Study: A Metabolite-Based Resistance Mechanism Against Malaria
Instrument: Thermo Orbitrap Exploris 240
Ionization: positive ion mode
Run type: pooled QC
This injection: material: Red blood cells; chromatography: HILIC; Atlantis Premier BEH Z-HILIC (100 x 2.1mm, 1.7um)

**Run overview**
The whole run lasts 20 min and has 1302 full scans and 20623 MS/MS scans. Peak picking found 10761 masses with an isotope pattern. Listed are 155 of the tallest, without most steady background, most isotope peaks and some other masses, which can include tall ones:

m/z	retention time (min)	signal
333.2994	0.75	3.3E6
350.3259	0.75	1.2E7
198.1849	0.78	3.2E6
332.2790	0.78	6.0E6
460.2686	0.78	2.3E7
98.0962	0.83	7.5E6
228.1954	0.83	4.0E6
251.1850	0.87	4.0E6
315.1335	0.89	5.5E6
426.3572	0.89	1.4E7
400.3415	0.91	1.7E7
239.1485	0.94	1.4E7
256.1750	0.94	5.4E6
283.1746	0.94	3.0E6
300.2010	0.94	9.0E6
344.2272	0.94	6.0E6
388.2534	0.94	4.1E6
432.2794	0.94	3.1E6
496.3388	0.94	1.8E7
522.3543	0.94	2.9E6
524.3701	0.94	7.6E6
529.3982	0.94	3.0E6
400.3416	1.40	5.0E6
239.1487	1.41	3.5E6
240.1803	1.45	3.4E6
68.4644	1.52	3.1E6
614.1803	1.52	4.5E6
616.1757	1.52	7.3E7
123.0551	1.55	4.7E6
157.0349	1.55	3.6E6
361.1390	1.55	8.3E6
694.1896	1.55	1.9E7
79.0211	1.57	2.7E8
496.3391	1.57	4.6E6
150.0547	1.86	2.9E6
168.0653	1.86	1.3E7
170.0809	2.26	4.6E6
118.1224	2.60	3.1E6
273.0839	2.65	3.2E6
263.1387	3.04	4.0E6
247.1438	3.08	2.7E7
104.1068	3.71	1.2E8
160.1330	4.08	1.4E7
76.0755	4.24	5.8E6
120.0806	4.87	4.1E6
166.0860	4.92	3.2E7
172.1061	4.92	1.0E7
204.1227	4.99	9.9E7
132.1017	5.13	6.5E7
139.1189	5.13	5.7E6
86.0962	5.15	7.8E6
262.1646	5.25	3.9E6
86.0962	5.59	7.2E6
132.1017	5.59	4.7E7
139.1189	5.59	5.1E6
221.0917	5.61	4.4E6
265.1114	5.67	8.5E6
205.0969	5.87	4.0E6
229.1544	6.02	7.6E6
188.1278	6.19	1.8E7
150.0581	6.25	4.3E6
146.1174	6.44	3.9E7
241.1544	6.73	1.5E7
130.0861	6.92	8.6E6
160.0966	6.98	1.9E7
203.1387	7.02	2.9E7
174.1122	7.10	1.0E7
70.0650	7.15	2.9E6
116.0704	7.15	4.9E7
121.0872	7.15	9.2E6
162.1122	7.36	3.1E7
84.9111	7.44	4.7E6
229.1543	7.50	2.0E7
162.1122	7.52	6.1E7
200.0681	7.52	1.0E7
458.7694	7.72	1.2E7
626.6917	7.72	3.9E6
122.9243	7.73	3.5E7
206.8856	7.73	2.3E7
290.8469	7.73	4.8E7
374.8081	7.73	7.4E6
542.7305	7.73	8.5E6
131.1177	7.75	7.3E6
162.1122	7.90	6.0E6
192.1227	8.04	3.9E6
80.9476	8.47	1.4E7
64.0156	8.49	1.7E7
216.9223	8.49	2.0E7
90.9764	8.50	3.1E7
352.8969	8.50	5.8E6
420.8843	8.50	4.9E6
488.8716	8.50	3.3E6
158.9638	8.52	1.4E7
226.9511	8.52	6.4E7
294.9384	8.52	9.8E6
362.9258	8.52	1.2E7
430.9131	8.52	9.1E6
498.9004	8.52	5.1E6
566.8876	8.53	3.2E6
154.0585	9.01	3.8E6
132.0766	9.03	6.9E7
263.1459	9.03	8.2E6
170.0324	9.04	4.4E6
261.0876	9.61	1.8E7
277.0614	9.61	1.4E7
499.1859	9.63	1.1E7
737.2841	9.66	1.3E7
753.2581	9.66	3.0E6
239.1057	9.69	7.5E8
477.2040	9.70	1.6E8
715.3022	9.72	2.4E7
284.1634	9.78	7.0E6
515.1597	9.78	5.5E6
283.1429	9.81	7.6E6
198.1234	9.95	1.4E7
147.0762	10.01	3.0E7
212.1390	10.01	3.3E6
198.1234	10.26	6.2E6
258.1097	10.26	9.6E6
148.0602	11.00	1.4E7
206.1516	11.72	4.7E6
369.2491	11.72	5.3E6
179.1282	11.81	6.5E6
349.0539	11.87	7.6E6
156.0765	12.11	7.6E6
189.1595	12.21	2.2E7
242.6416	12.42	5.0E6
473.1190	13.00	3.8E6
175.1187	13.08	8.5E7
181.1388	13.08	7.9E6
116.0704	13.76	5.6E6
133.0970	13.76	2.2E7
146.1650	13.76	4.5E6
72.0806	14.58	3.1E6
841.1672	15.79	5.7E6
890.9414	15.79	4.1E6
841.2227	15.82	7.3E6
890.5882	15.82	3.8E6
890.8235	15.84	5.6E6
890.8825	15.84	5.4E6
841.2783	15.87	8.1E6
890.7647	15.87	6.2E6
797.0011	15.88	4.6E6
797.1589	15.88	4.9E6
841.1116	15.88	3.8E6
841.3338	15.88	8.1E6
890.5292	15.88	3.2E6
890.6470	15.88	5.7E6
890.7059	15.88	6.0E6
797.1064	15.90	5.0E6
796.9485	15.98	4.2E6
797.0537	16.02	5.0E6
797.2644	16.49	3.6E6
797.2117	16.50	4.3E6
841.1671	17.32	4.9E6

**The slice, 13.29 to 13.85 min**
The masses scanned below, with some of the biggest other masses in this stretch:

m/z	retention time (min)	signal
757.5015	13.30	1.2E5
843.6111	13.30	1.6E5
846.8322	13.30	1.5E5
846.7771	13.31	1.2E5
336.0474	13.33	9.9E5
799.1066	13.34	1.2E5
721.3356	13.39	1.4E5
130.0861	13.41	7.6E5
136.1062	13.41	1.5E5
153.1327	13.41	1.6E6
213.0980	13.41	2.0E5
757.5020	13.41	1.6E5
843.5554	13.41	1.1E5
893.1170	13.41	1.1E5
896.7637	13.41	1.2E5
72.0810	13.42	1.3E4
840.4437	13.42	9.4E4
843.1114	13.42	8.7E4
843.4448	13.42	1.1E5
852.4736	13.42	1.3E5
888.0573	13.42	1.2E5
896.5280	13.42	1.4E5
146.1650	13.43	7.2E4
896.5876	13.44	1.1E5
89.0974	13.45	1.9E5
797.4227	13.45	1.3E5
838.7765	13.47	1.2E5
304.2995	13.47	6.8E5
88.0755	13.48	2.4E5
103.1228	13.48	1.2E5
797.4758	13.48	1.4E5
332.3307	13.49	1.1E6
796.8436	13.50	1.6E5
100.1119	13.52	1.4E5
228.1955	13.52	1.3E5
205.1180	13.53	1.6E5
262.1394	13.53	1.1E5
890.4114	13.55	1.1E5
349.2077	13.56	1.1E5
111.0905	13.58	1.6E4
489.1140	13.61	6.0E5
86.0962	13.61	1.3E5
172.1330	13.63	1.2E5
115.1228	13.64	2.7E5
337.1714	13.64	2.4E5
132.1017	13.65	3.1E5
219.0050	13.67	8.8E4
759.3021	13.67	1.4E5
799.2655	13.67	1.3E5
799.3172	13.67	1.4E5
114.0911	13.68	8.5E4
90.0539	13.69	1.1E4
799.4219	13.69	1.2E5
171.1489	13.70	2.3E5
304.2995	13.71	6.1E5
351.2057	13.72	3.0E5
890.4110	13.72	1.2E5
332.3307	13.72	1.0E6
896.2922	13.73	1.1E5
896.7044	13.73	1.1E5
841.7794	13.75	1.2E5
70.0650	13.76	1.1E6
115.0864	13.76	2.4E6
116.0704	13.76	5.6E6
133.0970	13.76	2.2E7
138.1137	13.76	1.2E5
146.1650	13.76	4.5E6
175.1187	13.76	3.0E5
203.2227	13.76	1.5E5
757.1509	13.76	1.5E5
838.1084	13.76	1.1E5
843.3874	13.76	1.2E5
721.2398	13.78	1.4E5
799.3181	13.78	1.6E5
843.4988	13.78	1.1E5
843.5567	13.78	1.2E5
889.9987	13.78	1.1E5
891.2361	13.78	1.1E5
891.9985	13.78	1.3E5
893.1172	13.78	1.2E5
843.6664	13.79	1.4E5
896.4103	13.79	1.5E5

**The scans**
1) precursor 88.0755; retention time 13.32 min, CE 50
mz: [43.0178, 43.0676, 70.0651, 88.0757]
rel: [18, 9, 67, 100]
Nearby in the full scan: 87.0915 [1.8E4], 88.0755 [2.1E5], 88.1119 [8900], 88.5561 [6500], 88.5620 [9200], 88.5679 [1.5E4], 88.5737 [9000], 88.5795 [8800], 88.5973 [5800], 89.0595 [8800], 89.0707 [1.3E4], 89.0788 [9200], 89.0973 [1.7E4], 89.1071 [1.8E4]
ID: Likely formula C4H9NO ([M+H]+, ion C4H10NO+).
Peaks: 43.0178 = C2H3O+ (loss of C2H7N); 70.0651 = C4H8N+ (loss of H2O); 88.0757 = C4H10NO+ (precursor)
Possible structures for C4H9NO [M+H]+ (probability): 2-(1-Aziridinyl)ethanol, OCCN1CC1, p=0.12; (1-methylaziridin-2-yl)methanol, CN1CC1CO, p=0.03; something else, p=0.85

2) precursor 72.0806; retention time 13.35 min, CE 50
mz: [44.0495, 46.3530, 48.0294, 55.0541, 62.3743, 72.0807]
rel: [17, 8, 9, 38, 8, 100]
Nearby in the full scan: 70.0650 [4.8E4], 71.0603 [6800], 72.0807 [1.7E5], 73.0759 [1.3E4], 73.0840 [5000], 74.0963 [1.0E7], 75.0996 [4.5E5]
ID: Likely formula C4H9N ([M+H]+, ion C4H10N+).
Peaks: 44.0495 = C2H6N+ (loss of C2H4); 55.0541 = C4H7+ (loss of NH3); 72.0807 = C4H10N+ (precursor)
Possible structures for C4H9N [M+H]+ (probability): Pyrrolidine, C1CCNC1, p=0.18; something else, p=0.82

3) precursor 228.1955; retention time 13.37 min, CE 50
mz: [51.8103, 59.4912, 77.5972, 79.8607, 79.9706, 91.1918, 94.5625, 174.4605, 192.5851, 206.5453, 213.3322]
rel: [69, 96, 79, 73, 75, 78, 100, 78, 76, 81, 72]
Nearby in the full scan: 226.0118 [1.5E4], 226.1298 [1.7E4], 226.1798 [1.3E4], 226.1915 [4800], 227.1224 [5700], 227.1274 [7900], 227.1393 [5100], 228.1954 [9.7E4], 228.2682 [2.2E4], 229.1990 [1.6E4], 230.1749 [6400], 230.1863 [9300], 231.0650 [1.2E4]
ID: The ion is C13H26NO2+. This scan alone may not settle the call. Some main peaks are unassigned, so the spectrum may be mixed.

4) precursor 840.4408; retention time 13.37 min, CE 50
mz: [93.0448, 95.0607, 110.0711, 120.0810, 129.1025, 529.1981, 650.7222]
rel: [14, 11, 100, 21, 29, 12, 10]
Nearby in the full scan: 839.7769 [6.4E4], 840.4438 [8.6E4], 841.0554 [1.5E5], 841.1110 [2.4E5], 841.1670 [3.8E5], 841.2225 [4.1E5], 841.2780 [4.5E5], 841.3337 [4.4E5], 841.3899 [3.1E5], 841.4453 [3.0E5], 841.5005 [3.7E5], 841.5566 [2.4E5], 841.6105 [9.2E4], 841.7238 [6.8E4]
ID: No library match. Formula: undetermined. Fragments with one fitting formula: 129.1025 C6H13N2O+, 120.0810 C8H10N+, 110.0711 C5H8N3+, 95.0607 C5H7N2+, 93.0448 C5H5N2+. The spectrum may be mixed.

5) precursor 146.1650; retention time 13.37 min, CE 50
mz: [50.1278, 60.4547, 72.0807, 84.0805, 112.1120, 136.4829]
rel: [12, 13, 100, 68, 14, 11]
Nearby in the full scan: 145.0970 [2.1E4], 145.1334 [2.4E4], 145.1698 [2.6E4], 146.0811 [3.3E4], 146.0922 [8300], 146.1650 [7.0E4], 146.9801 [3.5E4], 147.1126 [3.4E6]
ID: Likely spermidine, NCCCCNCCCN or a close isomer (C7H19N3, [M+H]+). Some main peaks are unassigned, so the spectrum may be mixed.

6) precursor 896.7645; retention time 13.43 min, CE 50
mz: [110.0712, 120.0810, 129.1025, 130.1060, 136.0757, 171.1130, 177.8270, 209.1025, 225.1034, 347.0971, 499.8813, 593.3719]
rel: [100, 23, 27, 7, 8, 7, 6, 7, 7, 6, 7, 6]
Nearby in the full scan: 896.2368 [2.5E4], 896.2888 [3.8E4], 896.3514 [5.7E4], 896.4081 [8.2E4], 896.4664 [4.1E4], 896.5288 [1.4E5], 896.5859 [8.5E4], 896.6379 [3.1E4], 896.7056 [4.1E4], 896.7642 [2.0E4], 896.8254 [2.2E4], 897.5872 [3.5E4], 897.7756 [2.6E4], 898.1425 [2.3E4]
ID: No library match. Formula: undetermined. Fragments with one fitting formula: 171.1130 C8H15N2O2+, 136.0757 C8H10NO+, 129.1025 C6H13N2O+, 120.0810 C8H10N+, 110.0712 C5H8N3+. The spectrum may be mixed.

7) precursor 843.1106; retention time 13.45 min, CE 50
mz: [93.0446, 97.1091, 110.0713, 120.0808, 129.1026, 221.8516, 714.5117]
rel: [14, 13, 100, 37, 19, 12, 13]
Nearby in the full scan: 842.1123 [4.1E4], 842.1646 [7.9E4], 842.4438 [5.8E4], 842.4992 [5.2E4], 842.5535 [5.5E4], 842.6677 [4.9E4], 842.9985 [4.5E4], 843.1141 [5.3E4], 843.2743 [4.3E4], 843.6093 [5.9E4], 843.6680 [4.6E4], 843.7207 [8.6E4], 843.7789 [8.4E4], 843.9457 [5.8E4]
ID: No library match. Formula: undetermined. Fragments with one fitting formula: 129.1026 C6H13N2O+, 120.0808 C8H10N+, 110.0713 C5H8N3+, 93.0446 C5H5N2+. The spectrum may be mixed.

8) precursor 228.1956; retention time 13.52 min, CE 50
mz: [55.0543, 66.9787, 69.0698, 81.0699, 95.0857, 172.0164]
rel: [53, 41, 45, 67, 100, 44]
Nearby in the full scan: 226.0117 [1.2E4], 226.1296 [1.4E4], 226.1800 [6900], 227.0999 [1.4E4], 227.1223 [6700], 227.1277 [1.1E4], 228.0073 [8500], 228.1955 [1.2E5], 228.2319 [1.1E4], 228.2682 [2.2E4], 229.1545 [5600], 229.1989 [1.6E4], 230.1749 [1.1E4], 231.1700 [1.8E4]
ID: The ion is C13H26NO2+.
Peaks: 55.0543 = C4H7+; 69.0698 = C5H9+; 81.0699 = C6H9+; 95.0857 = C7H11+

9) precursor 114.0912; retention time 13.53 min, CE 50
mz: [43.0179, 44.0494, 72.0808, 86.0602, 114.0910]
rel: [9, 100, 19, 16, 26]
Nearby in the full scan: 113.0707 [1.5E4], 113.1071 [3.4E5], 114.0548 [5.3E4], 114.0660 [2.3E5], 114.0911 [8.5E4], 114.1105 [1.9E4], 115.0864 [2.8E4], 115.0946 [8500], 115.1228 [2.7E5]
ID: The ion is C6H12NO+.
Peaks: 43.0179 = C2H3O+ (loss of C4H9N); 44.0494 = C2H6N+ (loss of C4H6O); 72.0808 = C4H10N+ (loss of C2H2O); 86.0602 = C4H8NO+ (loss of C2H4); 114.0910 = C6H12NO+ (precursor)

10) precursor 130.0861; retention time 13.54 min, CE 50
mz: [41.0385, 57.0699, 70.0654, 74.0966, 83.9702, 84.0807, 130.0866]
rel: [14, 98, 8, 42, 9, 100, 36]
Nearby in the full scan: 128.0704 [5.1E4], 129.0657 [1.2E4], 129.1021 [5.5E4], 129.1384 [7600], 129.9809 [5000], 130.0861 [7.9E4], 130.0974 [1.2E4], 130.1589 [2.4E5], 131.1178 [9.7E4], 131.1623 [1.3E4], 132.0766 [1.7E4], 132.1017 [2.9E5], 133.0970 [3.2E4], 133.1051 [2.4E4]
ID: Likely formula C6H11NO2 ([M+H]+, ion C6H12NO2+).
Peaks: 41.0385 = C3H5+ (loss of C3H7NO2); 57.0699 = C4H9+ (loss of C2H3NO2); 70.0654 = C4H8N+ (loss of C2H4O2); 74.0966 = C4H12N+ (loss of C2O2); 84.0807 = C5H10N+ (loss of CH2O2); 130.0866 = C6H12NO2+ (precursor)
Possible structures for C6H11NO2 [M+H]+ (probability): Pipecolic acid, O=C(O)C1CCCCN1, p=0.21; 2-imino-4-methylpentanoic acid, CC(C)CC(=N)C(=O)O, p=0.03; something else, p=0.76

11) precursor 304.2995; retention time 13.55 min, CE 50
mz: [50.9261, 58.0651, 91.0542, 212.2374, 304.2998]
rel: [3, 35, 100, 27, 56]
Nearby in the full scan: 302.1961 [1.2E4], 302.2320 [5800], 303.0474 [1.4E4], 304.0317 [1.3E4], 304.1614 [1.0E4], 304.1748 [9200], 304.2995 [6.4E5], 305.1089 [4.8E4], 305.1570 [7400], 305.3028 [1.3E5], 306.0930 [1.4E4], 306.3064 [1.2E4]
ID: Benzododecinium, CCCCCCCCCCCC[N+](C)(C)Cc1ccccc1 or a close isomer (C21H38N, [M]+). Class: Benzene and substituted derivatives.
Peaks: 58.0651 = C3H8N+; 91.0542 = C7H7+; 212.2374 = C14H30N+ (loss of C7H8); 304.2998 = C21H38N+ (precursor)

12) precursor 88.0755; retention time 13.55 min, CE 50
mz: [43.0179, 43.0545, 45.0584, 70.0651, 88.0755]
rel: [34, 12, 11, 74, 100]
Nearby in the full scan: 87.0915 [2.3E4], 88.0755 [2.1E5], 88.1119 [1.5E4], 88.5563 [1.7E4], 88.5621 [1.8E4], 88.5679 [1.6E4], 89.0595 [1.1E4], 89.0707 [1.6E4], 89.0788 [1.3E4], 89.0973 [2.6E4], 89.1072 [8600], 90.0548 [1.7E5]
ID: Likely formula C4H9NO ([M+H]+, ion C4H10NO+).
Peaks: 43.0179 = C2H3O+ (loss of C2H7N); 43.0545 = C3H7+ (loss of CH3NO); 70.0651 = C4H8N+ (loss of H2O); 88.0755 = C4H10NO+ (precursor)

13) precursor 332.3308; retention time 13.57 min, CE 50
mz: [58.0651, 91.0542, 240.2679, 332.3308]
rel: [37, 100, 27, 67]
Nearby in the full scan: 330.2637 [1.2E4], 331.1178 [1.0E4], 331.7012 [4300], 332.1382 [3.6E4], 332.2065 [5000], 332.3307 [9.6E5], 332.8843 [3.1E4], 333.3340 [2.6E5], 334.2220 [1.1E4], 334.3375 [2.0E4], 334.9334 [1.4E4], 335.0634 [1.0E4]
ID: Benzyl-dimethyl-tetradecylammonium, CCCCCCCCCCCCCC[N+](C)(C)Cc1ccccc1 or a close isomer (C23H42N, [M]+). Class: Benzene and substituted derivatives.
Peaks: 58.0651 = C3H8N+; 91.0542 = C7H7+; 240.2679 = C16H34N+ (loss of C7H8); 332.3308 = C23H42N+ (precursor)

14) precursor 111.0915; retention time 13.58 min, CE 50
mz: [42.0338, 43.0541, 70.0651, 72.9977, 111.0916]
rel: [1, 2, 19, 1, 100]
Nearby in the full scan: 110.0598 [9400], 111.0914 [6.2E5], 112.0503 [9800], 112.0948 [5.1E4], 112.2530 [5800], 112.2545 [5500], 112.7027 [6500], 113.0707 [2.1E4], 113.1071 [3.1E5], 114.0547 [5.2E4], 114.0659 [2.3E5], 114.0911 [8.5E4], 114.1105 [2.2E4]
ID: The ion is C6H11N2+.
Peaks: 42.0338 = C2H4N+ (loss of C4H7N); 43.0541 = C3H7+ (loss of C3H4N2); 70.0651 = C4H8N+ (loss of C2H3N); 111.0916 = C6H11N2+ (precursor)

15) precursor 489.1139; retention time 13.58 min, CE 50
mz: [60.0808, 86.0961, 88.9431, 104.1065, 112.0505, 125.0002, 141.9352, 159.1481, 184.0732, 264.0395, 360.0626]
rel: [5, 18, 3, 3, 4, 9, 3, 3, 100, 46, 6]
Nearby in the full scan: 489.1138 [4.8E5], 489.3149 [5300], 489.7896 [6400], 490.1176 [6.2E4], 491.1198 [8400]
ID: [M]+, C14H27N4O11P2, C[N+](C)(C)CCOP(=O)(O)OP(=O)(O)OCC1OC(n2ccc(N)nc2=O)C(O)C1O, Citicoline [level 2]. Class: Pyrimidine nucleotides.
Peaks: 60.0808 = C3H10N+ protonated trimethylamine; 86.0961 = C5H12N+; 104.1065 = C5H14NO+ choline; 112.0505 = C4H6N3O+; 184.0732 = C5H15NO4P+ phosphocholine head group

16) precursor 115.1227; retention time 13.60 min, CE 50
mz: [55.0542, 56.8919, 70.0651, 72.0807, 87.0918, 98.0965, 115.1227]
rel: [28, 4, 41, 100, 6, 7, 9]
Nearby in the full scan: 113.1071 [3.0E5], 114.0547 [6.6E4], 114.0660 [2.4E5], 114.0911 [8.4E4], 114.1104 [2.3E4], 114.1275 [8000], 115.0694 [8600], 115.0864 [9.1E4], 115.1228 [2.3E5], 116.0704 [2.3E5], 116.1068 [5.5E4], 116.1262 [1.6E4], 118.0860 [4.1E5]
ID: Likely formula C6H14N2 ([M+H]+, ion C6H15N2+).
Peaks: 55.0542 = C4H7+ (loss of C2H8N2); 70.0651 = C4H8N+ (loss of C2H7N); 72.0807 = C4H10N+ (loss of C2H5N); 87.0918 = C4H11N2+ (loss of C2H4); 98.0965 = C6H12N+ (loss of NH3); 115.1227 = C6H15N2+ (precursor)
Possible structures for C6H14N2 [M+H]+ (probability): 2,4,5-trimethylimidazolidine, CC1NC(C)C(C)N1, p=0.05; 2-methyl-1,3-diazepane, CC1NCCCCN1, p=0.04; N'-ethenylbutane-1,4-diamine, C=CNCCCCN, p=0.04; 2-(aziridin-1-yl)-2-methylpropan-1-amine, CC(C)(CN)N1CC1, p=0.03; something else, p=0.84

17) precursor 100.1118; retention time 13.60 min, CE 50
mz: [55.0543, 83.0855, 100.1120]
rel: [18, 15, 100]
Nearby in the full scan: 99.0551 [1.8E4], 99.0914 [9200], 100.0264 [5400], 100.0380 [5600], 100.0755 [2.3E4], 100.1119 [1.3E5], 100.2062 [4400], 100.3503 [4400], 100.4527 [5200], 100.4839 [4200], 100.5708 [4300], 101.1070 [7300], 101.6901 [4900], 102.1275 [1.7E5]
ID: The ion is C6H14N+.
Peaks: 55.0543 = C4H7+ (loss of C2H7N); 83.0855 = C6H11+ (loss of NH3); 100.1120 = C6H14N+ (precursor)

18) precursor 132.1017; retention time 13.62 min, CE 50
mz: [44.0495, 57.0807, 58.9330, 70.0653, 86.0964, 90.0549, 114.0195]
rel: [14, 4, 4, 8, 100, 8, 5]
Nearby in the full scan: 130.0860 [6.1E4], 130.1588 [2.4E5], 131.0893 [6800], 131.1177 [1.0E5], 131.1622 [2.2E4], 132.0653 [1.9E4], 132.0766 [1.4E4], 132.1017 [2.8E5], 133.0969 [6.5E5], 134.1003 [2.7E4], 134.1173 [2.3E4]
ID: Likely formula C6H13NO2 ([M+H]+, ion C6H14NO2+). Class: Carboxylic acids and derivatives.
Peaks: 44.0495 = C2H6N+ (loss of C4H8O2); 70.0653 = C4H8N+ (loss of C2H6O2); 86.0964 = C5H12N+ (loss of CH2O2); 90.0549 = C3H8NO2+ (loss of C3H6)
Possible structures for C6H13NO2 [M+H]+ (probability): Leucine, CC(C)CC(N)C(=O)O, p=0.21; something else, p=0.79

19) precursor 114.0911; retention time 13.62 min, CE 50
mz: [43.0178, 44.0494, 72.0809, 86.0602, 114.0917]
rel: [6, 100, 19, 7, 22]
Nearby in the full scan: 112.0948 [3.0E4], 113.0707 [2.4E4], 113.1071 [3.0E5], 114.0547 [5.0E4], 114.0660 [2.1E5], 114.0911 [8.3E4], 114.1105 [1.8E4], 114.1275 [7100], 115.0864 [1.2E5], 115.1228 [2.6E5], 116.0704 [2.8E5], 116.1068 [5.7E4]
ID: The ion is C6H12NO+.
Peaks: 43.0178 = C2H3O+ (loss of C4H9N); 44.0494 = C2H6N+ (loss of C4H6O); 72.0809 = C4H10N+ (loss of C2H2O); 86.0602 = C4H8NO+ (loss of C2H4); 114.0917 = C6H12NO+ (precursor)

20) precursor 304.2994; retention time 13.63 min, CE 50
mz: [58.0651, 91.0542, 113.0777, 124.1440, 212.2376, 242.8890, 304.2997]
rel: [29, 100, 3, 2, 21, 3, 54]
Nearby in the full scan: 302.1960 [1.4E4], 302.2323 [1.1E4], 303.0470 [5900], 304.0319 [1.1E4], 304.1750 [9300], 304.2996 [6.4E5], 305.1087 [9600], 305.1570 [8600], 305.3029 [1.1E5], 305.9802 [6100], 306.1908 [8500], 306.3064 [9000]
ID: The ion is C21H38N+. Class: Benzene and substituted derivatives.
Peaks: 58.0651 = C3H8N+; 91.0542 = C7H7+; 212.2376 = C14H30N+ (loss of C7H8); 304.2997 = C21H38N+ (precursor)

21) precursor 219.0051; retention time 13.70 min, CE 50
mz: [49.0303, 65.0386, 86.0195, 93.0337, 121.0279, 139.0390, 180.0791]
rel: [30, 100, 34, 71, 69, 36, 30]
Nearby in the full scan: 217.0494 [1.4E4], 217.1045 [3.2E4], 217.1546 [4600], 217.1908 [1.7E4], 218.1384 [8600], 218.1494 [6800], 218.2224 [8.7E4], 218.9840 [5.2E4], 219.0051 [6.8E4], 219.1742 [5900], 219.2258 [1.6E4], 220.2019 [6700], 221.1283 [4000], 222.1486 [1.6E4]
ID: The ion is C7H8O6P+.
Peaks: 65.0386 = C5H5+; 93.0337 = C6H5O+; 121.0279 = C7H5O2+ (loss of H3PO4); 139.0390 = C7H7O3+ (loss of HPO3)

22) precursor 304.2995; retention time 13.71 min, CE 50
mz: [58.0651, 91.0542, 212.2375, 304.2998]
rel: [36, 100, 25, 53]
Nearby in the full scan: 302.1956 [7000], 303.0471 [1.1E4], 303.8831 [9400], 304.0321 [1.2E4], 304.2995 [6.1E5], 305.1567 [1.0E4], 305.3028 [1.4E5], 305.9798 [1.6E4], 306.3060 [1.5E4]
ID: Benzododecinium, CCCCCCCCCCCC[N+](C)(C)Cc1ccccc1 or a close isomer (C21H38N, [M]+). Class: Benzene and substituted derivatives.
Peaks: 58.0651 = C3H8N+; 91.0542 = C7H7+; 212.2375 = C14H30N+ (loss of C7H8); 304.2998 = C21H38N+ (precursor)

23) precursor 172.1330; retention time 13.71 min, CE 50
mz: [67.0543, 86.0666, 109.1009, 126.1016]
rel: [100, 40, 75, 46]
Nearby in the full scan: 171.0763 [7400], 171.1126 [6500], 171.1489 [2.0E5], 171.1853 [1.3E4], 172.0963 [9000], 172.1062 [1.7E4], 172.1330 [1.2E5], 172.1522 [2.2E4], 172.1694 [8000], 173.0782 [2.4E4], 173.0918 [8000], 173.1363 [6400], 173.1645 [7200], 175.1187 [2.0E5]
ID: The ion is C9H18NO2+. Class: Carboxylic acids and derivatives.
Peaks: 67.0543 = C5H7+; 109.1009 = C8H13+ (loss of CH5NO2)

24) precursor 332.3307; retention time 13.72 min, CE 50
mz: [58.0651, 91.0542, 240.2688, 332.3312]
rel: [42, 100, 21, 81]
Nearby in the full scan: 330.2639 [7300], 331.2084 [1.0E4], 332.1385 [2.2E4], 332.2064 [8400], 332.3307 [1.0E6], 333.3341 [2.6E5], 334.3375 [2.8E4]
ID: Benzyl-dimethyl-tetradecylammonium, CCCCCCCCCCCCCC[N+](C)(C)Cc1ccccc1 or a close isomer (C23H42N, [M]+). Class: Benzene and substituted derivatives.
Peaks: 58.0651 = C3H8N+; 91.0542 = C7H7+; 240.2688 = C16H34N+ (loss of C7H8); 332.3312 = C23H42N+ (precursor)

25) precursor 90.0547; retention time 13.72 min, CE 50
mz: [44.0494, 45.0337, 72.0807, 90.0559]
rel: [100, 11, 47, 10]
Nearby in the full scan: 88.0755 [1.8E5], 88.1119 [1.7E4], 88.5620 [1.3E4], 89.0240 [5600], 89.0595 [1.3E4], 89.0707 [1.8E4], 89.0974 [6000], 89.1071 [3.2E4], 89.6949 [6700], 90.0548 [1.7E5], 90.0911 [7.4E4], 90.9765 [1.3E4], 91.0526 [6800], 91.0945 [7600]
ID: Likely formula C3H7NO2 ([M+H]+, ion C3H8NO2+). Class: Carboxylic acids and derivatives.
Peaks: 44.0494 = C2H6N+ (loss of CH2O2); 45.0337 = C2H5O+ (loss of CH3NO); 90.0559 = C3H8NO2+ (precursor)
Possible structures for C3H7NO2 [M+H]+ (probability): Alanine, CC(N)C(=O)O, p=0.25; Sarcosine, CNCC(=O)O, p=0.13; something else, p=0.62

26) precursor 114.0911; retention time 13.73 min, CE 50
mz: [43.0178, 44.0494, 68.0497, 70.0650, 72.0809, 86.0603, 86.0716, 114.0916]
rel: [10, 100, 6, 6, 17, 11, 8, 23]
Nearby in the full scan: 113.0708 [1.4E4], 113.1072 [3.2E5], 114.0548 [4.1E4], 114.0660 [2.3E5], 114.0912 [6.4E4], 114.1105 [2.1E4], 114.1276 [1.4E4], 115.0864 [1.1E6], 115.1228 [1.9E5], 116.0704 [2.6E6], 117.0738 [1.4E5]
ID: The ion is C6H12NO+.
Peaks: 43.0178 = C2H3O+ (loss of C4H9N); 44.0494 = C2H6N+ (loss of C4H6O); 68.0497 = C4H6N+ (loss of C2H6O); 70.0650 = C4H8N+ (loss of C2H4O); 72.0809 = C4H10N+ (loss of C2H2O); 86.0603 = C4H8NO+ (loss of C2H4); 114.0916 = C6H12NO+ (precursor)

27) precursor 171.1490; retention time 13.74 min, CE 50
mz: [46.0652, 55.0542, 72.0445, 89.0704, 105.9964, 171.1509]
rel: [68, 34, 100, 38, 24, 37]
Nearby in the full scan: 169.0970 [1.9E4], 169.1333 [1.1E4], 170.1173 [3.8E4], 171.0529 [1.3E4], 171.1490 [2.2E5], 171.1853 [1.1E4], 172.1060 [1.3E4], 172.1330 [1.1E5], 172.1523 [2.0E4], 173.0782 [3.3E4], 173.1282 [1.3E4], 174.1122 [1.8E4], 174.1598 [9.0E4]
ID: 3-Cyclohexyl-1,1-dimethylurea, CN(C)C(=O)NC1CCCCC1; C9H18N2O, [M+H]+. No standard was run. Class: Organic carbonic acids and derivatives.
Peaks: 46.0652 = C2H8N+; 55.0542 = C4H7+; 72.0445 = C3H6NO+ (loss of C6H13N); 89.0704 = C3H9N2O+ (loss of C6H10); 171.1509 = C9H19N2O+ (precursor)
Possible structures for C9H18N2O [M+H]+ (probability): 3-Cyclohexyl-1,1-dimethylurea, CN(C)C(=O)NC1CCCCC1, p=0.91; something else, p=0.09

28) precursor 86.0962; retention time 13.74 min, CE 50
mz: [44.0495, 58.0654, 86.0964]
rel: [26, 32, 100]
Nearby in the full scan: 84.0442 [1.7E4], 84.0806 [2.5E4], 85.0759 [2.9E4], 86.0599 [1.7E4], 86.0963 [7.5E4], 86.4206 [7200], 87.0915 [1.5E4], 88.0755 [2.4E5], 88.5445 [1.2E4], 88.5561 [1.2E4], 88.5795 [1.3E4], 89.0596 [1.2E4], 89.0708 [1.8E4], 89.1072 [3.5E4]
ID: The ion is C5H12N+. May be an in-source fragment.
Peaks: 44.0495 = C2H6N+ (loss of C3H6); 58.0654 = C3H8N+ (loss of C2H4); 86.0964 = C5H12N+ (precursor)

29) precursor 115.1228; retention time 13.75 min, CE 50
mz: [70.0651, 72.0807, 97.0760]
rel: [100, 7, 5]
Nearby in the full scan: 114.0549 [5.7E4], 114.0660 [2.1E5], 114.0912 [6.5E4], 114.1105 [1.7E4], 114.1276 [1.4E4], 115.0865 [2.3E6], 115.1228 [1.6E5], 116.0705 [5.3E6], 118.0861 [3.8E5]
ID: Likely formula C6H14N2 ([M+H]+, ion C6H15N2+).
Peaks: 70.0651 = C4H8N+ (loss of C2H7N); 72.0807 = C4H10N+ (loss of C2H5N)

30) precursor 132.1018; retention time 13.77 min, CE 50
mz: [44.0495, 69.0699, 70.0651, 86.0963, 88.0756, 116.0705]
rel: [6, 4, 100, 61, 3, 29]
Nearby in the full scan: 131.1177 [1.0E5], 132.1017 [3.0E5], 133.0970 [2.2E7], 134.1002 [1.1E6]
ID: Likely formula C6H13NO2 ([M+H]+, ion C6H14NO2+).
Peaks: 44.0495 = C2H6N+ (loss of C4H8O2); 70.0651 = C4H8N+ (loss of C2H6O2); 86.0963 = C5H12N+ (loss of CH2O2); 116.0705 = C5H10NO2+ (loss of CH4)
Possible structures for C6H13NO2 [M+H]+ (probability): Leucine, CC(C)CC(N)C(=O)O, p=0.18; something else, p=0.82

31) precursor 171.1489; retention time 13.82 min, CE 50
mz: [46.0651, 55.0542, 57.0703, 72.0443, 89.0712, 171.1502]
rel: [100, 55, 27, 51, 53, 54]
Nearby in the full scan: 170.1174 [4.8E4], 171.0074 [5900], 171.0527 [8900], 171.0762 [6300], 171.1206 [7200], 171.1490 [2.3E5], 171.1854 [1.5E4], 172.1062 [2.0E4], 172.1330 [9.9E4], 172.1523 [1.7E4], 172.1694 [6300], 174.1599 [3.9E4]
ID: Likely formula C9H18N2O ([M+H]+, ion C9H19N2O+).
Peaks: 46.0651 = C2H8N+; 55.0542 = C4H7+; 57.0703 = C4H9+; 72.0443 = C3H6NO+ (loss of C6H13N); 89.0712 = C3H9N2O+ (loss of C6H10); 171.1502 = C9H19N2O+ (precursor)
Possible structures for C9H18N2O [M+H]+ (probability): 3-Cyclohexyl-1,1-dimethylurea, CN(C)C(=O)NC1CCCCC1, p=0.15; something else, p=0.85

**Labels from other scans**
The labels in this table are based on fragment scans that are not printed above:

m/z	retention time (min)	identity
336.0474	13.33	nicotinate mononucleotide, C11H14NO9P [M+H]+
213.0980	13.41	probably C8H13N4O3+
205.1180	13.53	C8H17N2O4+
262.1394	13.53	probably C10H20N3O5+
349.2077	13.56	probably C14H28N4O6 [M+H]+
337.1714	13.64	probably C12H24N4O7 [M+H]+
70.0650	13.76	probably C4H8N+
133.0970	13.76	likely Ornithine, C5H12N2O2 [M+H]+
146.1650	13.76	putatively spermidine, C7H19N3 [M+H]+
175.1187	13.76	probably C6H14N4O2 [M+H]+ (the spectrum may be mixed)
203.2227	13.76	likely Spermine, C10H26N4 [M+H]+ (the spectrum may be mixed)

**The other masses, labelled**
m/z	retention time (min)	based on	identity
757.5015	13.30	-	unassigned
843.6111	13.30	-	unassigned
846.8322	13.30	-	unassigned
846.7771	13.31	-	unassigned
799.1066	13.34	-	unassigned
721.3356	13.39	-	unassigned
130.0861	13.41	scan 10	probably C6H11NO2 [M+H]+
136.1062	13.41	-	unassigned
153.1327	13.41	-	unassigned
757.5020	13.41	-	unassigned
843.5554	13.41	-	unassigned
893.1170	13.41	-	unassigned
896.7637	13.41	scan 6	unassigned
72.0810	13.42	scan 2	probably C4H9N [M+H]+
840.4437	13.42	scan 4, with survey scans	probably an isotope peak of 840.1107
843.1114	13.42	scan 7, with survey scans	probably an isotope peak of 842.4403
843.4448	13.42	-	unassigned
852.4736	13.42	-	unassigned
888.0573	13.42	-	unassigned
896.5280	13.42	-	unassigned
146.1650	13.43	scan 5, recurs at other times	likely spermidine or an isomer, C7H19N3 [M+H]+ (the spectrum may be mixed) (perhaps background, or a peak's tail)
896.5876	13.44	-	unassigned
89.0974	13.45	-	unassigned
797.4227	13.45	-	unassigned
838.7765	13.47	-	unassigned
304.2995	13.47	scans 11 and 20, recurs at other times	Benzododecinium or an isomer, C21H38N [M]+, usually a lab contaminant (perhaps background, or a peak's tail)
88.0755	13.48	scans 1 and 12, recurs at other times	probably C4H9NO [M+H]+ (perhaps background, or a peak's tail)
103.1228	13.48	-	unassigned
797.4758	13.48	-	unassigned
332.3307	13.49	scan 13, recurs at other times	Benzyl-dimethyl-tetradecylammonium or an isomer, C23H42N [M]+, usually a lab contaminant (perhaps background, or a peak's tail)
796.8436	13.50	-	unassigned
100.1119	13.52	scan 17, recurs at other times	C6H14N+ (perhaps background, or a peak's tail)
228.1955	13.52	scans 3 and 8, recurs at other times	probably C13H26NO2+ (the spectrum may be mixed) (perhaps background, or a peak's tail)
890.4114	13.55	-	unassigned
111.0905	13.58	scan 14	C6H11N2+
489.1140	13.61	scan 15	putatively Citicoline, C14H27N4O11P2 [M]+
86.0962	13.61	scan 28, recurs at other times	C5H12N+ (perhaps background, or a peak's tail)
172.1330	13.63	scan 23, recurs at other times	C9H18NO2+ (perhaps background, or a peak's tail)
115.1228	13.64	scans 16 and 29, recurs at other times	probably C6H14N2 [M+H]+ (perhaps background, or a peak's tail)
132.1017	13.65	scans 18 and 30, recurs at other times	probably C6H13NO2 [M+H]+ (perhaps background, or a peak's tail)
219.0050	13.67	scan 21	C7H8O6P+
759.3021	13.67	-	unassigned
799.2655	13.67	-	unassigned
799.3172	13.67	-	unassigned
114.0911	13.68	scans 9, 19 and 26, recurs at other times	C6H12NO+ (perhaps background, or a peak's tail)
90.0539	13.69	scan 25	probably C3H7NO2 [M+H]+
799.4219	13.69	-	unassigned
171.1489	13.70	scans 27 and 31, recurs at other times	3-Cyclohexyl-1,1-dimethylurea, C9H18N2O [M+H]+ (perhaps background, or a peak's tail)
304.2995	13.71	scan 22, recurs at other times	Benzododecinium or an isomer, C21H38N [M]+, usually a lab contaminant (perhaps background, or a peak's tail)
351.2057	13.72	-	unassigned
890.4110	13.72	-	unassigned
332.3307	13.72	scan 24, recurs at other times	Benzyl-dimethyl-tetradecylammonium or an isomer, C23H42N [M]+, usually a lab contaminant (perhaps background, or a peak's tail)
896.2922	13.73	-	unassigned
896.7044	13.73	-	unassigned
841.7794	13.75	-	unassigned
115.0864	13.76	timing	probably [M+H-H2O]+ of the molecule that gives 133.0970 (likely Ornithine)
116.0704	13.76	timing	probably [M+H-NH3]+ of the molecule that gives 133.0970 (likely Ornithine)
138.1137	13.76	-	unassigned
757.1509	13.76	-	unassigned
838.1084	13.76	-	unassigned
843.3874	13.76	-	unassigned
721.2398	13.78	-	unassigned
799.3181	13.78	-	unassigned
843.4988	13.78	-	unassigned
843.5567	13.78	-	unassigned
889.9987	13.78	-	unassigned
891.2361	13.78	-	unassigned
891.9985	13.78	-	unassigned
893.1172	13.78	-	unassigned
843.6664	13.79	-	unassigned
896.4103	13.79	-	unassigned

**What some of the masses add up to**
- At 13.76 min, 3 masses probably come from one molecule, likely Ornithine (C5H12N2O2): 133.0970 [M+H]+, 115.0864 [M+H-H2O]+ and 116.0704 [M+H-NH3]+.